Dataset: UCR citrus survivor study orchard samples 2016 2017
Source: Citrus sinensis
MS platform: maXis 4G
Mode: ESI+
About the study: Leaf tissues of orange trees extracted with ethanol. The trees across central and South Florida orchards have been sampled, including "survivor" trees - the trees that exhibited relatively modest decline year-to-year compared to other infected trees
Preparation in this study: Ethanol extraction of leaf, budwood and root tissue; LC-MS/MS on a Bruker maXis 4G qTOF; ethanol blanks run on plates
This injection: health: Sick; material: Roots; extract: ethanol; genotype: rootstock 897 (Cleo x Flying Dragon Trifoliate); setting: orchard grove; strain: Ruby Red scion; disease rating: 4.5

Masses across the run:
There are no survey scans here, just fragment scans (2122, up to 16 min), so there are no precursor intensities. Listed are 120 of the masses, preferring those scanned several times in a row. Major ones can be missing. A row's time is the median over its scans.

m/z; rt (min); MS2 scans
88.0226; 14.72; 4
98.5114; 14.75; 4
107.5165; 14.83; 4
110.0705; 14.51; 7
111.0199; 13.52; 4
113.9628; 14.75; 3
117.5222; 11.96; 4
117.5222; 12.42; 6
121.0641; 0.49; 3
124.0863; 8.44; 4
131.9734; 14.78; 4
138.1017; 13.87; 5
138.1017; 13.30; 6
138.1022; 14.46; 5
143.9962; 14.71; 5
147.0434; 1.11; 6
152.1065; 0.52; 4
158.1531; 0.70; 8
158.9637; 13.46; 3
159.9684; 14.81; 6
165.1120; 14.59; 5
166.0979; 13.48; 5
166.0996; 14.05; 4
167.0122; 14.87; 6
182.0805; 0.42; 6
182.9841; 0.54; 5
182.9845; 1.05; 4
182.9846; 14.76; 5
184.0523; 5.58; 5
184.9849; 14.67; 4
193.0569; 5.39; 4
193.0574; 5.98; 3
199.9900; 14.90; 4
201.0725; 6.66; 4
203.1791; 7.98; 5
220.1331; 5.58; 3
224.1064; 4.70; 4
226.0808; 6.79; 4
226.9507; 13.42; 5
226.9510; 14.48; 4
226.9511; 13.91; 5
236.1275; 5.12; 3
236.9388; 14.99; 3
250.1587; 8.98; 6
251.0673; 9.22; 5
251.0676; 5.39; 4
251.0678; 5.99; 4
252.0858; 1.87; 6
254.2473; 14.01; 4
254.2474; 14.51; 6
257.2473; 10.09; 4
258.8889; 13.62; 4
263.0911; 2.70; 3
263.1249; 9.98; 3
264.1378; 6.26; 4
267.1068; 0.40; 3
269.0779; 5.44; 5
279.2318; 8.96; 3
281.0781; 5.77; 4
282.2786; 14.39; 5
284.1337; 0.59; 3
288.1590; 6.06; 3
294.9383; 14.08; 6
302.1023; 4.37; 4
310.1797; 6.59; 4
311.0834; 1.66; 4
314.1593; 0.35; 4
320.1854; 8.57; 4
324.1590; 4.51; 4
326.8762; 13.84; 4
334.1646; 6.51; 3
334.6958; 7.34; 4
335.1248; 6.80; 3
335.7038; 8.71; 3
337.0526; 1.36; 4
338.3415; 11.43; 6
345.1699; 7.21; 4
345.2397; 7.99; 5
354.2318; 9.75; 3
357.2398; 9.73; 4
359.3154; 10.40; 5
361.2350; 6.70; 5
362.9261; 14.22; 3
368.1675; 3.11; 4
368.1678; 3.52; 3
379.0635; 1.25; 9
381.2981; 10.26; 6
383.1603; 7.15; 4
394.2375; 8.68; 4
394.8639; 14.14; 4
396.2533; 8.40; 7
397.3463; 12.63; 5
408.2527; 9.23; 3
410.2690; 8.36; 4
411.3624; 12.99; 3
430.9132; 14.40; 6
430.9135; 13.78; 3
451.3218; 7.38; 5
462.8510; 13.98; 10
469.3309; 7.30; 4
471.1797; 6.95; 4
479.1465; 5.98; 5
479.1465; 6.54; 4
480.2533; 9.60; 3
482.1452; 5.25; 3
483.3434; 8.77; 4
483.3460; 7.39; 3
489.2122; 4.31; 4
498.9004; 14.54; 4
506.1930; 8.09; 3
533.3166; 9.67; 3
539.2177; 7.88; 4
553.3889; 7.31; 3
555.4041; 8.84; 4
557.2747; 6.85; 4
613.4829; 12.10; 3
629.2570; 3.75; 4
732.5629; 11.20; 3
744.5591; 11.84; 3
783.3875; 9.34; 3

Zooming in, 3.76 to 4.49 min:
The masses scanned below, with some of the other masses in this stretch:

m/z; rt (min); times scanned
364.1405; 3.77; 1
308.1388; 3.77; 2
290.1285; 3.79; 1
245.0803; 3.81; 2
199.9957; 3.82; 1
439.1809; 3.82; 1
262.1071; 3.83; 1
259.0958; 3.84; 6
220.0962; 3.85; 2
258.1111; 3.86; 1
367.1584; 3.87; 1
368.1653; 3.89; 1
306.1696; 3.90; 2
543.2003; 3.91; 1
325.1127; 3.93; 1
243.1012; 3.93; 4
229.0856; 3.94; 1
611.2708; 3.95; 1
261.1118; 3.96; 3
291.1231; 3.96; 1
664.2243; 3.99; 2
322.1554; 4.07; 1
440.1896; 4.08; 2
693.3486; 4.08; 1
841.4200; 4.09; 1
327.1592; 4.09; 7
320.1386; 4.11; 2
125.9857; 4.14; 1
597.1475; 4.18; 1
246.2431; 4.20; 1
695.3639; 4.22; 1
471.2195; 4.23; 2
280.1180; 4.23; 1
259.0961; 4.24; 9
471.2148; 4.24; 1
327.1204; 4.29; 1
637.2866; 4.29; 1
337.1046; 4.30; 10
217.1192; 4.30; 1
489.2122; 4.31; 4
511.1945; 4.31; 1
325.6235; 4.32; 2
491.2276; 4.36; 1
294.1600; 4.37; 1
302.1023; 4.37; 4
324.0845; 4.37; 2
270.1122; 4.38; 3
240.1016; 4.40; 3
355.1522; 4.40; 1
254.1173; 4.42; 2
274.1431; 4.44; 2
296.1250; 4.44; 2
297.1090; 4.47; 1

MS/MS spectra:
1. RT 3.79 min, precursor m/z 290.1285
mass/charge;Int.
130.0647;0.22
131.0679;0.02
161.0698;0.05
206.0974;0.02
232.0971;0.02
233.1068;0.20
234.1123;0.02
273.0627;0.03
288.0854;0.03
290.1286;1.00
C18H16N3O+; most likely C18H15N3O as [M+H]+. No structure assigned.
Assigned peaks:
- 130.0647: C9H8N+
- 161.0698: C9H9N2O+
- 233.1068: C16H13N2+ (C2H3NO lost)
- 290.1286: C18H16N3O+ (precursor)

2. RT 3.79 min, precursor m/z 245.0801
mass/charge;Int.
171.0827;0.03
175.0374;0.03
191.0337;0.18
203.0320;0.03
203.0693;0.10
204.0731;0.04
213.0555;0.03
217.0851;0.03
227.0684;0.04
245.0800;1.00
Ion formula C14H13O4+; adduct and structure open.
Assigned peaks:
- 175.0374: C10H7O3+ (C4H6O lost)
- 191.0337: C10H7O4+ (C4H6 lost)
- 203.0320: C11H7O4+ (C3H6 lost)
- 203.0693: C12H11O3+ (C2H2O lost)
- 213.0555: C13H9O3+ (CH4O lost)
- 217.0851: C13H13O3+ (CO lost)
- 227.0684: C14H11O3+ (H2O lost)
- 245.0800: C14H13O4+ (precursor)

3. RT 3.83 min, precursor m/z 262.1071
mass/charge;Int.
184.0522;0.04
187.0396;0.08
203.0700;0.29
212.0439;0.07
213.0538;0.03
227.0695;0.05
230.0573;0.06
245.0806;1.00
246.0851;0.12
Ion formula C14H16NO4+; adduct and structure open.
Assigned peaks:
- 187.0396: C11H7O3+ (C3H9NO lost)
- 203.0700: C12H11O3+ (C2H5NO lost)
- 227.0695: C14H11O3+ (H2O + NH3 lost)
- 245.0806: C14H13O4+ (NH3 lost)

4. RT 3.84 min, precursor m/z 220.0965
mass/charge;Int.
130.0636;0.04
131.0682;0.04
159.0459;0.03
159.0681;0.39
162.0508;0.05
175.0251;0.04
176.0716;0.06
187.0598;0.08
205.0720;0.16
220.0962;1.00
Ion formula C12H14NO3+; adduct and structure open. A better scan would help confirm this.
Assigned peaks:
- 130.0636: C9H8N+ (C3H6O3 lost)
- 220.0962: C12H14NO3+ (precursor)

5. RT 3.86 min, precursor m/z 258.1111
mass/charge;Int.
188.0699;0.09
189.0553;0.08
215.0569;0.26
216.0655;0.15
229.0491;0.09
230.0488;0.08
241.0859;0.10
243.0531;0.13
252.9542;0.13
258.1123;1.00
C15H16NO3+; most likely C15H15NO3 as [M+H]+. No structure assigned.

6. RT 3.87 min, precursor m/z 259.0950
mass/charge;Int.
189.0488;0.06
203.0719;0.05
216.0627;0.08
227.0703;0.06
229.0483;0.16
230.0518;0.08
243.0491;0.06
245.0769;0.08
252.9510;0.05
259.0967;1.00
Ion formula C15H15O4+; adduct and structure open. A better scan would help confirm this.

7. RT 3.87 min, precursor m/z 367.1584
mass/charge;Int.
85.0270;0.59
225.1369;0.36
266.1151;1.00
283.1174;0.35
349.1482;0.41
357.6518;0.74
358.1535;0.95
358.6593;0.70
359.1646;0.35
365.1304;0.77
Mass differences fit H2O to 349.1482. No formula scored well. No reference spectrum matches.

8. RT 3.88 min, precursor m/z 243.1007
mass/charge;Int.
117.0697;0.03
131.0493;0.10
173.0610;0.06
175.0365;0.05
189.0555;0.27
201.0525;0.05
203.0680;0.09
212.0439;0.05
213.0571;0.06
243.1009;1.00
Ion formula C15H15O3+; adduct and structure open. A better scan would help confirm this.

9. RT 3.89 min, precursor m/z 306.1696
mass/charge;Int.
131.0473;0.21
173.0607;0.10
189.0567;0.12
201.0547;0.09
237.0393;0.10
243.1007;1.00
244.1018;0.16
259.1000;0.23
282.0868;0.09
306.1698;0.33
Ion formula probably C17H24NO4+.
Assigned peaks:
- 131.0473: C9H7O+
- 243.1007: C15H15O3+
- 306.1698: C17H24NO4+ (precursor)

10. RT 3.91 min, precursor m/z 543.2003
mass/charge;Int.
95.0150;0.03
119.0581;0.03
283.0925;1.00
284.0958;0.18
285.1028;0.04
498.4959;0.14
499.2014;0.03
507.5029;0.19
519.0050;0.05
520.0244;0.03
Ion formula C30H32NaO8+; adduct and structure open. A better scan would help confirm this.
Assigned peaks:
- 283.0925: C15H16NaO4+

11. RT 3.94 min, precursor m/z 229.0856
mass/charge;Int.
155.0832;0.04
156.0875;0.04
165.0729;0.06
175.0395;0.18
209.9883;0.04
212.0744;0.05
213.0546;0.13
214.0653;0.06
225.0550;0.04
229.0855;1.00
Ion formula C14H13O3+; adduct and structure open.

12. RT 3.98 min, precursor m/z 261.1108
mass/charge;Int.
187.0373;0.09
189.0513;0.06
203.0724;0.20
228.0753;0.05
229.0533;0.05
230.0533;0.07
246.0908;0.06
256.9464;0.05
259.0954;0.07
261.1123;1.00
Ion formula C15H17O4+; adduct and structure open. A better scan would help confirm this.

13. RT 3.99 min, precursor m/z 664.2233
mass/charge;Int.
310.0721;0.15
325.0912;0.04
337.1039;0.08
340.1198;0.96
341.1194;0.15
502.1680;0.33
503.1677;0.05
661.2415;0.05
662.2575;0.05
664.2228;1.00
Mass differences fit C6H10O5 to 502.1680, C12H20O10 to 340.1198. No formula scored well. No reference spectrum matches.

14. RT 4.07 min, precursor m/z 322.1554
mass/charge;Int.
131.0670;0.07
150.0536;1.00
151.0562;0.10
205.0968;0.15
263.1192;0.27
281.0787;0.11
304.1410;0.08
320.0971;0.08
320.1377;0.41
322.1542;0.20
C19H20N3O2+; most likely C19H19N3O2 as [M+H]+. No structure assigned.
Assigned peaks:
- 150.0536: C8H8NO2+
- 205.0968: C11H13N2O2+
- 304.1410: C19H18N3O+ (H2O lost)
- 322.1542: C19H20N3O2+ (precursor)

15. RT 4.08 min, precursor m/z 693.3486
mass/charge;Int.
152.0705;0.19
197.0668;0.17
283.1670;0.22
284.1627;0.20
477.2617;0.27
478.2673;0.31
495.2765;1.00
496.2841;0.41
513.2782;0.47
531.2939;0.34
Ion formula probably C36H53O13+.
Assigned peaks:
- 283.1670: C19H23O2+
- 495.2765: C23H43O11+
- 513.2782: C30H41O7+
- 531.2939: C30H43O8+

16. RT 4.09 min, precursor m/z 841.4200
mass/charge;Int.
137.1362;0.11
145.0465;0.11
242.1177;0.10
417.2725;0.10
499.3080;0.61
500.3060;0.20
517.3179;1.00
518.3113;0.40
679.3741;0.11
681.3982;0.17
Ion formula probably C42H65O17+. A better scan would help confirm this.
Structure candidates for C42H64O17 [M+H]+, most likely first:
- CC(C)(O)CCC(=O)C(C)(O)C1C(O)CC2(C)C3CC=C4C(C=C(OC5OC(CO)C(OC6OC(CO)C(O)C(O)C6O)C(O)C5O)C(=O)C4(C)C)C3(C)C(=O)CC12C (0.13)
- CC(C)(O)CCC(=O)C(C)(O)C1C(O)CC2(C)C3CC=C4C(C=C(OC5OC(CO)C(O)C(O)C5OC5OC(CO)C(O)C(O)C5O)C(=O)C4(C)C)C3(C)C(=O)CC12C (0.06)
- something else (0.81)
Assigned peaks:
- 499.3080: C23H47O11+

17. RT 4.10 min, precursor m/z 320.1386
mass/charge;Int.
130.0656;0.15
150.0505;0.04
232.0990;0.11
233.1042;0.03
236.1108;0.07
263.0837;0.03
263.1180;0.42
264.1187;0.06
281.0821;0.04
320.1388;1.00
C19H18N3O2+; most likely C19H17N3O2 as [M+H]+. No structure assigned.
Assigned peaks:
- 130.0656: C9H8N+
- 263.1180: C17H15N2O+ (C2H3NO lost)
- 320.1388: C19H18N3O2+ (precursor)

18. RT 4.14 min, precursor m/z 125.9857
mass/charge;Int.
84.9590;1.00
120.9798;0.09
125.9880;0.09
Likely calcium adduct ion: CaC3H4NO2+. A better scan would help confirm this.

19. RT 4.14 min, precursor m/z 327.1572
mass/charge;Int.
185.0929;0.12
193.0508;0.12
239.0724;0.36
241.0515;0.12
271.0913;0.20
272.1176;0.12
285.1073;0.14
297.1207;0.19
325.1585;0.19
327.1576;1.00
Ion formula probably C20H23O4+. A better scan would help confirm this.

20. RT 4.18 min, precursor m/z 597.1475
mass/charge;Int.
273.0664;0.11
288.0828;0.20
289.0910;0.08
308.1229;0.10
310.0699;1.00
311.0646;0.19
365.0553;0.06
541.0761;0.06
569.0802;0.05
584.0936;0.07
Ion formula C30H26N2NaO10+; adduct and structure open.
Assigned peaks:
- 308.1229: C17H19NNaO3+

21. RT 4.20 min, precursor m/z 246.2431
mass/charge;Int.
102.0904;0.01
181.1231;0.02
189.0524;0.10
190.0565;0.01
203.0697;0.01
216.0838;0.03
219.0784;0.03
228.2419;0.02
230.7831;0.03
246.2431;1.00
Ion formula C14H32NO2+; adduct and structure open. A better scan would help confirm this.

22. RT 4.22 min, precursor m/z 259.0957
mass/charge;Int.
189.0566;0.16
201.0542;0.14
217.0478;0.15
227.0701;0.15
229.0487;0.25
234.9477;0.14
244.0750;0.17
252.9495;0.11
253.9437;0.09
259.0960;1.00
Ion formula C15H15O4+; adduct and structure open.

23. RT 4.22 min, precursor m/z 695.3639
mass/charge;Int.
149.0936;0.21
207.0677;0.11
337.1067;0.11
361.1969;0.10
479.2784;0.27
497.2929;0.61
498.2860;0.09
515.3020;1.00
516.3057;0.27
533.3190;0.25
Ion formula C36H55O13+; adduct and structure open.
Assigned peaks:
- 337.1067: C20H17O5+
- 361.1969: C21H29O5+
- 497.2929: C23H45O11+

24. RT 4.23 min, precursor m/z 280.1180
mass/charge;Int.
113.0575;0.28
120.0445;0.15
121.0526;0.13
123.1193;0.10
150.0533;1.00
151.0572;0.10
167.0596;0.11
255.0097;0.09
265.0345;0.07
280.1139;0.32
Ion formula probably C14H18NO5+.
Assigned peaks:
- 120.0445: C7H6NO+
- 150.0533: C8H8NO2+
- 280.1139: C14H18NO5+ (precursor)

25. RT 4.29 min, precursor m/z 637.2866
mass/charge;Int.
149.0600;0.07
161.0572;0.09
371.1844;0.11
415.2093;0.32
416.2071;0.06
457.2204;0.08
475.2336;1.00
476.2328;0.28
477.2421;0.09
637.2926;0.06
C32H45O13+; most likely C32H44O13 as [M+H]+. No structure assigned.

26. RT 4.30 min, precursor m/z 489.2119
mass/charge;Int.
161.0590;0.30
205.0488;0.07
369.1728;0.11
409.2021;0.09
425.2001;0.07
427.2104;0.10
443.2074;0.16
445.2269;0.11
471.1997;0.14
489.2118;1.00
C26H33O9+; most likely C26H32O9 as [M+H]+. No structure assigned.
Structure candidates for C26H32O9 [M+H]+, most likely first:
- isolimonoic acid, CC1(C)OCC2(C(O)CC(=O)O)C1CC(=O)C1(C)C2CCC2(C)C(c3ccoc3)OC(=O)C3OC321 (0.08)
- Ichangin, CC(C)(O)C1CC(=O)C2(C)C(CCC3(C)C(c4ccoc4)OC(=O)C4OC432)C12COC(=O)CC2O (0.05)
- something else (0.87)
Assigned peaks:
- 161.0590: C10H9O2+
- 205.0488: C11H9O4+
- 409.2021: C25H29O5+ (CH4O4 lost)
- 427.2104: C25H31O6+ (CH2O3 lost)
- 443.2074: C25H31O7+ (CH2O2 lost)
- 471.1997: C26H31O8+ (H2O lost)
- 489.2118: C26H33O9+ (precursor)

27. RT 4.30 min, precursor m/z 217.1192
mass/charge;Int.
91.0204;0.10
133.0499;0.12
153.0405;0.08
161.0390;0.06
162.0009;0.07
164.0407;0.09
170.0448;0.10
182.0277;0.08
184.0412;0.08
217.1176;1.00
Ion formula C12H18NaO2+; adduct and structure open. This ion alone may not settle the call.

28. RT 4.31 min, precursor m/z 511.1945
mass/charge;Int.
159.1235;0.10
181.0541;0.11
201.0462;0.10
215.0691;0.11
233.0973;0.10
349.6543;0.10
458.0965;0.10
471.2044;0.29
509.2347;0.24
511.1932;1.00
Elutes with scan 26, and the two masses fit one molecule, C26H32O9, as [M+H]+ there and [M+Na]+ here. So this ion is probably C26H32NaO9+.

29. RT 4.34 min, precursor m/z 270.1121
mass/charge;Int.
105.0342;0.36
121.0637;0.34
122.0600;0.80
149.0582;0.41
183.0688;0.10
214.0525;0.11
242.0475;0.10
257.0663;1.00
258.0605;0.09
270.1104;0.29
C16H16NO3+; most likely C16H15NO3 as [M+H]+. No structure assigned.
Assigned peaks:
- 105.0342: C7H5O+
- 121.0637: C8H9O+
- 122.0600: C7H8NO+
- 149.0582: C9H9O2+
- 270.1104: C16H16NO3+ (precursor)

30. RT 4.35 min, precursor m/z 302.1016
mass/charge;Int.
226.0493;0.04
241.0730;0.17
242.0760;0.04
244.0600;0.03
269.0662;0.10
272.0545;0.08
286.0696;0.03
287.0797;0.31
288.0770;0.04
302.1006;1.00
Level 3: related to the [M+H]+ ion of 2-hydroxy-1,3-dimethoxy-10-methylacridin-9-one, COc1cc2c(c(OC)c1O)c(=O)c1ccccc1n2C, with +O (+15.9949 Da). That gives C16H15NO5 ([M+H]+). The formula is firmer than the structure.
Assigned peaks:
- 226.0493: C13H8NO3+ (C3H8O2 lost)
- 244.0600: C13H10NO4+ (C3H6O lost)
- 272.0545: C14H10NO5+ (C2H6 lost)
- 286.0696: C15H12NO5+ (CH4 lost)
- 302.1006: C16H16NO5+ (precursor)

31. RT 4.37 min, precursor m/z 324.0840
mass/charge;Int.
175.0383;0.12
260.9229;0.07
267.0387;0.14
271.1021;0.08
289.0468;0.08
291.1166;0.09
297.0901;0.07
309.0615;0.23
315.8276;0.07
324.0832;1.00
Appears at about the same time as scan 30, and the two masses fit one molecule, C16H15NO5, as [M+H]+ there and [M+Na]+ here. The ion is then C16H15NNaO5+.

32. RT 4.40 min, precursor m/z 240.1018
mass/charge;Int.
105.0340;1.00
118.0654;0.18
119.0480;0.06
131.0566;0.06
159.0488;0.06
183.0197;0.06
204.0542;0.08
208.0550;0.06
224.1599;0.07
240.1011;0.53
C15H14NO2+; most likely C15H13NO2 as [M+H]+. No structure assigned. A better scan would help confirm this.
Structure candidates for C15H13NO2 [M+H]+, most likely first:
- N-(2-phenylacetyl)benzamide, O=C(Cc1ccccc1)NC(=O)c1ccccc1 (0.09)
- n-(2-oxo-2-phenylethyl)benzamide, O=C(CNC(=O)c1ccccc1)c1ccccc1 (0.06)
- something else (0.85)
Assigned peaks:
- 105.0340: C7H5O+
- 118.0654: C8H8N+
- 119.0480: C8H7O+
- 240.1011: C15H14NO2+ (precursor)

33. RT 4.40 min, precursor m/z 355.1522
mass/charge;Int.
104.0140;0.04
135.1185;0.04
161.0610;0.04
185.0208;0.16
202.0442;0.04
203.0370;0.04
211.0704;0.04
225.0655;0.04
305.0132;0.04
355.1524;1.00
Ion formula probably C19H24NaO5+. This ion alone may not settle the call.

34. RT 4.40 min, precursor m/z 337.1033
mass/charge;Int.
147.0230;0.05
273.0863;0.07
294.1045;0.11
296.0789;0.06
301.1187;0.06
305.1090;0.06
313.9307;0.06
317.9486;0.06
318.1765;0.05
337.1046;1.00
Ion formula probably C18H18NaO5+. This ion alone may not settle the call.

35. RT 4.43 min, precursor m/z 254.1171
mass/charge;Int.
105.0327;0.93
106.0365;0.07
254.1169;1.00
Ion formula C16H16NO2+; adduct and structure open.
Assigned peaks:
- 105.0327: C7H5O+
- 254.1169: C16H16NO2+ (precursor)

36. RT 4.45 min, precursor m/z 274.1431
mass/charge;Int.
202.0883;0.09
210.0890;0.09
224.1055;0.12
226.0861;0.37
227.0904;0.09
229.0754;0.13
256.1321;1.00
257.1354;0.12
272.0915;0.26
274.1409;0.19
C16H20NO3+; most likely C16H19NO3 as [M+H]+. No structure assigned.
Assigned peaks:
- 210.0890: C14H12NO+
- 224.1055: C15H14NO+
- 226.0861: C14H12NO2+
- 256.1321: C16H18NO2+ (H2O lost)
- 274.1409: C16H20NO3+ (precursor)

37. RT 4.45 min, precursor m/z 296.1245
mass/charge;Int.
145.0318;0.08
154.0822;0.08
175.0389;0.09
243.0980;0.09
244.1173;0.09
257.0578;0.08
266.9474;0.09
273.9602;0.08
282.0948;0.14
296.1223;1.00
Appears at about the same time as scan 36, and together they fit one molecule, C16H19NO3, as [M+H]+ there and [M+Na]+ here. That would make the ion C16H19NNaO3+.

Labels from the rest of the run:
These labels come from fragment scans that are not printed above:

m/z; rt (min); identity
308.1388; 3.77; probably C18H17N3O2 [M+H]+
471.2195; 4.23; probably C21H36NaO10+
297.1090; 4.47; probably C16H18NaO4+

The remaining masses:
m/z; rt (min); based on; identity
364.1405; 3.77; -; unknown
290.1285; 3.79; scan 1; probably C18H15N3O [M+H]+
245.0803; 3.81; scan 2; C14H13O4+
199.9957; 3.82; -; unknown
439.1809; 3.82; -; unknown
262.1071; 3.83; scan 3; C14H16NO4+
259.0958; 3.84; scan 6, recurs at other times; probably C15H15O4+ (perhaps background, or a peak's tail)
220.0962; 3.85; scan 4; probably C12H14NO3+
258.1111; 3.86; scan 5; probably C15H15NO3 [M+H]+
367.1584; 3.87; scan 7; unknown
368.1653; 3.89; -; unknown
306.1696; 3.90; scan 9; tentatively C17H24NO4+
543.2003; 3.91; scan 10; probably C30H32NaO8+
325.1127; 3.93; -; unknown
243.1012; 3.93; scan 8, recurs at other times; probably C15H15O3+ (perhaps background, or a peak's tail)
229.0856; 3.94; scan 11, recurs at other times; probably C14H13O3+ (perhaps background, or a peak's tail)
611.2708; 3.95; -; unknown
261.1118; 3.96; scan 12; probably C15H17O4+
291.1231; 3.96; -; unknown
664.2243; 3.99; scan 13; unknown
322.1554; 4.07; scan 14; probably C19H19N3O2 [M+H]+
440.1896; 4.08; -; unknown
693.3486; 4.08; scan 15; tentatively C36H53O13+
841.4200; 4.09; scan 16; tentatively C42H65O17+
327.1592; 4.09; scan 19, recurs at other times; tentatively C20H23O4+ (perhaps background, or a peak's tail)
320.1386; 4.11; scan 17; probably C19H17N3O2 [M+H]+
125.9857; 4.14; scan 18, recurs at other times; probably a calcium adduct ion (perhaps background, or a peak's tail)
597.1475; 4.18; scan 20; C30H26N2NaO10+
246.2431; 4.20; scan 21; probably C14H32NO2+
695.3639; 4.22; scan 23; C36H55O13+
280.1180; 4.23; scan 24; tentatively C14H18NO5+
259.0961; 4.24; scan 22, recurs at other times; probably C15H15O4+ (perhaps background, or a peak's tail)
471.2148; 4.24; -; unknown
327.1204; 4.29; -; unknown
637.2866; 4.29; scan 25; probably C32H44O13 [M+H]+
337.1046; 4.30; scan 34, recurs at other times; tentatively C18H18NaO5+ (perhaps background, or a peak's tail)
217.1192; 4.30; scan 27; probably C12H18NaO2+
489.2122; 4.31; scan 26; probably C26H32O9 [M+H]+
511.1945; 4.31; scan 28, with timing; probably [M+Na]+ of the molecule that gives 489.2122 (C26H32O9)
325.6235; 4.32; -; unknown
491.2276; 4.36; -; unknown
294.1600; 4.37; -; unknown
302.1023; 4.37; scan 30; probably C16H15NO5 [M+H]+
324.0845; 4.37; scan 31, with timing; probably [M+Na]+ of the molecule that gives 302.1023 (C16H15NO5)
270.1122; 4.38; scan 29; probably C16H15NO3 [M+H]+
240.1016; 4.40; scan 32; probably C15H13NO2 [M+H]+
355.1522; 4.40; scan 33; tentatively C19H24NaO5+
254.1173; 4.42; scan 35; C16H16NO2+
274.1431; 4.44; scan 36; probably C16H19NO3 [M+H]+
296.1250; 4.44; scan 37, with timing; probably [M+Na]+ of the molecule that gives 274.1431 (C16H19NO3)

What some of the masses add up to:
- At 4.31 min, 2 masses probably come from one molecule, C26H32O9: 489.2122 [M+H]+ and 511.1945 [M+Na]+.
- At 4.37 min, 2 masses probably come from one molecule, C16H15NO5: 302.1023 [M+H]+ and 324.0845 [M+Na]+.
- At 4.44 min, 2 masses probably come from one molecule, C16H19NO3: 274.1431 [M+H]+ and 296.1250 [M+Na]+.